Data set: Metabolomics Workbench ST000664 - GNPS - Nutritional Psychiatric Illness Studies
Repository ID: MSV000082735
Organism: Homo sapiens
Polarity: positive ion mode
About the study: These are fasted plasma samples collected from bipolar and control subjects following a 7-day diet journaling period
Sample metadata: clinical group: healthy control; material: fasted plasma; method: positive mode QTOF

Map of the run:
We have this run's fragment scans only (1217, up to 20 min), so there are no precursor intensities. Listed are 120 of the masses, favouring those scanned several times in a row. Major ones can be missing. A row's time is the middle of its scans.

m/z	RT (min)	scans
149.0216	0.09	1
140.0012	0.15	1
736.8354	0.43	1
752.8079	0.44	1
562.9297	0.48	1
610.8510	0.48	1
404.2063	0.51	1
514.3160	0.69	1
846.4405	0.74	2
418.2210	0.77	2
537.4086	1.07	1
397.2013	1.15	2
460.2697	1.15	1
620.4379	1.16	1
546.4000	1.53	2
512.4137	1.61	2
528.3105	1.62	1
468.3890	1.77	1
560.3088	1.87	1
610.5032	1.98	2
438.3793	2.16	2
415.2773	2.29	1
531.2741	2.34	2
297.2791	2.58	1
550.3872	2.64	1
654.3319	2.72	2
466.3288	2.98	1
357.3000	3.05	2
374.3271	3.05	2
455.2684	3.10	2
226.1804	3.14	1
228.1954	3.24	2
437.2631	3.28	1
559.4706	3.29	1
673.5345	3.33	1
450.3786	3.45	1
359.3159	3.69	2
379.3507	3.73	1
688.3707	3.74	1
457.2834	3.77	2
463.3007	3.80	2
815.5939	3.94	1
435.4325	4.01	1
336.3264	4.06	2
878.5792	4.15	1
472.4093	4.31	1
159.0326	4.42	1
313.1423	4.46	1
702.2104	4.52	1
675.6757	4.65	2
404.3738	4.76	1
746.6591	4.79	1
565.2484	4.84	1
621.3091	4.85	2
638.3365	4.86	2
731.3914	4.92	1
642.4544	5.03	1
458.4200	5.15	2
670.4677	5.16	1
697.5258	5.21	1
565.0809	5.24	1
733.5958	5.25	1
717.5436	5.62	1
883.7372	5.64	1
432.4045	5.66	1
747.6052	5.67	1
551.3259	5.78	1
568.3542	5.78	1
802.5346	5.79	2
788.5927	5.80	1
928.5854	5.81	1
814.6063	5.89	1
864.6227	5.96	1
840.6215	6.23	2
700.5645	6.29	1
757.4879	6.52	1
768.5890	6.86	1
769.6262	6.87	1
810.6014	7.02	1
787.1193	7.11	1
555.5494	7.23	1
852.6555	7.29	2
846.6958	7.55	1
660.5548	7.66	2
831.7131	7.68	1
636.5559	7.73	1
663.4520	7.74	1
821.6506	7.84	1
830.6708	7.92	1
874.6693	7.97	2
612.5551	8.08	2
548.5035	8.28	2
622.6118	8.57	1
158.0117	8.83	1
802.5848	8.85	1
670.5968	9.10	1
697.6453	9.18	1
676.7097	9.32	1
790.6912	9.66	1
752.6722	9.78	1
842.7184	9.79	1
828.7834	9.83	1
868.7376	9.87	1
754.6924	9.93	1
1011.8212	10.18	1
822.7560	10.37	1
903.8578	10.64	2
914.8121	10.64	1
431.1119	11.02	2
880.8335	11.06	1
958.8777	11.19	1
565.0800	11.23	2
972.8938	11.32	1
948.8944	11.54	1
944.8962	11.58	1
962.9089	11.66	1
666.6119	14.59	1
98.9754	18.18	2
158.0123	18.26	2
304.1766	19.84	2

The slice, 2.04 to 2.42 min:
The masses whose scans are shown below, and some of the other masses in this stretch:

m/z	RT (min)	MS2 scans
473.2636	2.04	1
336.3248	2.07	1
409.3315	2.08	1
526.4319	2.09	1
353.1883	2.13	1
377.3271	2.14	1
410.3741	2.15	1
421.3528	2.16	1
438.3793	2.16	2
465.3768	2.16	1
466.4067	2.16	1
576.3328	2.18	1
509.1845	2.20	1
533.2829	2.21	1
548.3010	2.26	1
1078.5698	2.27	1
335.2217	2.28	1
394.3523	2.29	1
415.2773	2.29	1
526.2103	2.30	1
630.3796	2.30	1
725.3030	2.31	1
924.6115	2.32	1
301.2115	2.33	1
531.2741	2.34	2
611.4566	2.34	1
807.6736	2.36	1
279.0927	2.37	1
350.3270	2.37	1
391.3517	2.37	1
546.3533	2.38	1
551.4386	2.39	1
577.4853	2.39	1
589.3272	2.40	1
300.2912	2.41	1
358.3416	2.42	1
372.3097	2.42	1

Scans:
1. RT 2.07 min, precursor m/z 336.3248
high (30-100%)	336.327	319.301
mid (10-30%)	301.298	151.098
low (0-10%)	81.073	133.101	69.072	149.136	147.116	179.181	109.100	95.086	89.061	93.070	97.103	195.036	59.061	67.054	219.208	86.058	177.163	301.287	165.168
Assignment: Ion formula probably C22H42NO+.
Peaks:
  67.054 C5H7+
  93.070 C7H9+
  95.086 C7H11+
  109.100 C8H13+
  133.101 C10H13+
  147.116 C11H15+
  177.163 C13H21+
  301.287 C22H37+ (H2O + NH3 lost)
  319.301 C22H39O+ (NH3 lost)
  336.327 precursor

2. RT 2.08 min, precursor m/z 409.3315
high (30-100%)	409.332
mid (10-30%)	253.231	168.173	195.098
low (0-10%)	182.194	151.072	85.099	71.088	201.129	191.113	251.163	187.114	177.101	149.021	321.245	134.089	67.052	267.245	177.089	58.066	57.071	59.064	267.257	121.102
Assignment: Ion formula probably C25H45O4+. This scan alone may not settle the call.

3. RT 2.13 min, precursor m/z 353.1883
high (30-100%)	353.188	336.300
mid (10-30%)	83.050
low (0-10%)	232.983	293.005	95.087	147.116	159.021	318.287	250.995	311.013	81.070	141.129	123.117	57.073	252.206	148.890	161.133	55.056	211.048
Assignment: Small ions: 95.087 C7H11+, 83.050 C5H7O+, 81.070 C6H9+. No formula scored well. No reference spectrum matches.

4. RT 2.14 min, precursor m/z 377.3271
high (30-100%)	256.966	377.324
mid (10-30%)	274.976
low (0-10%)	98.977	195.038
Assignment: Ion formula probably C21H45O5+. Some main peaks are unassigned, so the spectrum may be mixed.

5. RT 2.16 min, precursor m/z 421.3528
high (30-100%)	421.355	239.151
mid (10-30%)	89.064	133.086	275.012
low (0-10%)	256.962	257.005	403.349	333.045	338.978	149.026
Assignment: Ion formula C23H49O6+; adduct and structure open. This scan alone may not settle the call.

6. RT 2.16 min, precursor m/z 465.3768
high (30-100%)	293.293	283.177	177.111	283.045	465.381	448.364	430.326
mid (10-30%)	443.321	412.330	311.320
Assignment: Ion formula probably C25H53O7+.

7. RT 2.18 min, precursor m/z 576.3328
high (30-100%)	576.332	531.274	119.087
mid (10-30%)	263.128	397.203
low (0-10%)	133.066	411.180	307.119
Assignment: Losses from the precursor: C2H7N to 531.274. Small ions: 119.087 C9H11+. Formula candidates: C35H46NO6+, score 0.20. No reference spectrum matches.

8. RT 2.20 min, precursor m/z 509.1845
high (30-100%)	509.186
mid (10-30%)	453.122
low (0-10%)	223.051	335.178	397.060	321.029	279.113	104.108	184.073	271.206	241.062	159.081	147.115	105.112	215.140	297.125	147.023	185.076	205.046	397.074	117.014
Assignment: Losses from the precursor: C4H8 to 453.122. Small ions: 104.108 C5H14NO+. No formula scored well. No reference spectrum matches.

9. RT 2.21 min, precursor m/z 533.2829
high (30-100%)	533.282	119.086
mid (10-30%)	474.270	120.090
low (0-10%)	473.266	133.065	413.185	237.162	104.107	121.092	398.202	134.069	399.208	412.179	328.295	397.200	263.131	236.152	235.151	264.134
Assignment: Small ions: 119.086 C9H11+, 104.107 C5H14NO+. No formula scored well. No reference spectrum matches.

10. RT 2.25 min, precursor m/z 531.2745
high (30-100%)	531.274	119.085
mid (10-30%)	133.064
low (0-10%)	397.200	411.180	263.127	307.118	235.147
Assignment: Ion formula probably C33H39O6+. Another ion of the same compound would help confirm this.
Peaks:
  119.085 C9H11+
  133.064 C9H9O+
  235.147 C18H19+
  263.127 C15H19O4+
  307.118 C16H19O6+
  397.200 C24H29O5+
  411.180 C24H27O6+
  531.274 precursor

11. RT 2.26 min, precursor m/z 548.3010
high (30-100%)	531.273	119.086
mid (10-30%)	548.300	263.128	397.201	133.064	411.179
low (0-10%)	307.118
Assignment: Ion C33H42NO6+, likely [M+NH4]+ of C33H38O6; structure open.
Peaks:
  119.086 C9H11+
  133.064 C9H9O+
  263.128 C15H19O4+
  307.118 C16H19O6+
  397.201 C24H29O5+
  411.179 C24H27O6+
  531.273 C33H39O6+ (NH3 lost)
  548.300 precursor

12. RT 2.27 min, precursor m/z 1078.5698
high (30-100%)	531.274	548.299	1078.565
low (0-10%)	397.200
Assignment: Comes out with scan 11, and the two masses fit one molecule, C33H38O6, as [M+NH4]+ there and [2M+NH4]+ here. The ion is then C66H80NO12+.

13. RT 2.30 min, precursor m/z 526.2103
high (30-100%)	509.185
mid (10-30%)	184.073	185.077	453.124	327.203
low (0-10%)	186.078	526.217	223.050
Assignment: Losses from the precursor: NH3 to 509.185. No formula scored well. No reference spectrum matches.

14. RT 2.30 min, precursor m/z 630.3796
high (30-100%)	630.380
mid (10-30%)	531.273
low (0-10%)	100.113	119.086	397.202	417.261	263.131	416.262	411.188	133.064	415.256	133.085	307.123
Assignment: Small ions: 119.086 C9H11+, 100.113 C6H14N+. No formula scored well. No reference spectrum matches.

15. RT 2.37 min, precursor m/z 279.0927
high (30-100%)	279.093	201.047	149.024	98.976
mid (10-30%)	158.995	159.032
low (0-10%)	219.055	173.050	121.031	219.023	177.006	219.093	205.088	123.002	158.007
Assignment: Triphenylphosphine oxide, O=P(c1ccccc1)(c1ccccc1)c1ccccc1 or a close isomer (C18H15OP, [M+H]+).

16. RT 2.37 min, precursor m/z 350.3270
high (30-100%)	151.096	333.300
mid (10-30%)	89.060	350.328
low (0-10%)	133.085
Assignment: [M+NH4]+ of C19H40O4; a weak lead is 2-[2-(2-tridecoxyethoxy)ethoxy]ethanol, CCCCCCCCCCCCCOCCOCCOCCO or something close to it. Class: Organooxygen compounds.
Peaks:
  151.096 C6H15O4+
  333.300 C19H41O4+ (NH3 lost)
  350.328 precursor

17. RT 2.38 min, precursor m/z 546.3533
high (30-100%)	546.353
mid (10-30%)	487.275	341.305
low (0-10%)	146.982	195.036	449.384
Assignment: Likely the lipid LPC 18:0 (C26H54NO7P, [M+Na]+).

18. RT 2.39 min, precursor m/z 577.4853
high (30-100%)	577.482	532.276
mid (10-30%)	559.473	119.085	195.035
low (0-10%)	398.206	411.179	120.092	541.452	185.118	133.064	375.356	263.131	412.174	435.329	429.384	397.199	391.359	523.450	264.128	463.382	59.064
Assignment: Ion formula C36H65O5+; adduct and structure open. This scan alone may not settle the call.

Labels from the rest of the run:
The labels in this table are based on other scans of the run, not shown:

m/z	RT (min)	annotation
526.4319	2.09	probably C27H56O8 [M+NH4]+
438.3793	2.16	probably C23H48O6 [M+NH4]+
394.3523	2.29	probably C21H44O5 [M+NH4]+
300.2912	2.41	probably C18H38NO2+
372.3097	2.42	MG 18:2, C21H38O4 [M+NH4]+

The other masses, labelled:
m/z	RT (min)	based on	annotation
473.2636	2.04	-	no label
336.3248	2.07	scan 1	tentatively C22H42NO+
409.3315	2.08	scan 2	tentatively C25H45O4+
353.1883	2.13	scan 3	no label
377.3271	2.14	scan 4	tentatively C21H45O5+ (the spectrum may be mixed)
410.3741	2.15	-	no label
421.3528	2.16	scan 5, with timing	probably [M+H]+ of the molecule that gives 438.3793 (C23H48O6)
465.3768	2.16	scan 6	tentatively C25H53O7+
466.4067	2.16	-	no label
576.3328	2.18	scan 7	no label
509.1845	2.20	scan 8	no label
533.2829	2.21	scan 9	no label
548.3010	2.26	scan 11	probably C33H38O6 [M+NH4]+
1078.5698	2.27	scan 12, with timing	probably [2M+NH4]+ of the molecule that gives 548.3010 (C33H38O6)
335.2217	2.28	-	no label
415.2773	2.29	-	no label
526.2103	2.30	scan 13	no label
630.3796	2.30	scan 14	no label
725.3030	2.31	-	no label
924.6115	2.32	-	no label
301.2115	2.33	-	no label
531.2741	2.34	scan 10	tentatively C33H39O6+
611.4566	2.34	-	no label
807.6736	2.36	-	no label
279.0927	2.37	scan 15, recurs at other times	likely Triphenylphosphine oxide or an isomer, C18H15OP [M+H]+, usually a lab contaminant (perhaps background, or a peak's tail)
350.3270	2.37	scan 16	tentatively 2-[2-(2-tridecoxyethoxy)ethoxy]ethanol or an isomer, C19H40O4 [M+NH4]+, usually a lab contaminant
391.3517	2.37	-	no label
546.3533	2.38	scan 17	likely LPC 18:0, C26H54NO7P [M+Na]+
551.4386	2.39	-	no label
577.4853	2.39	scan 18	probably C36H65O5+
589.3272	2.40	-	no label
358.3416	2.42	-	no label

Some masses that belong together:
- At 2.16 min, 2 masses probably come from one molecule, C23H48O6: 438.3793 [M+NH4]+ and 421.3528 [M+H]+.
- At 2.26 min, 2 masses probably come from one molecule, C33H38O6: 548.3010 [M+NH4]+ and 1078.5698 [2M+NH4]+.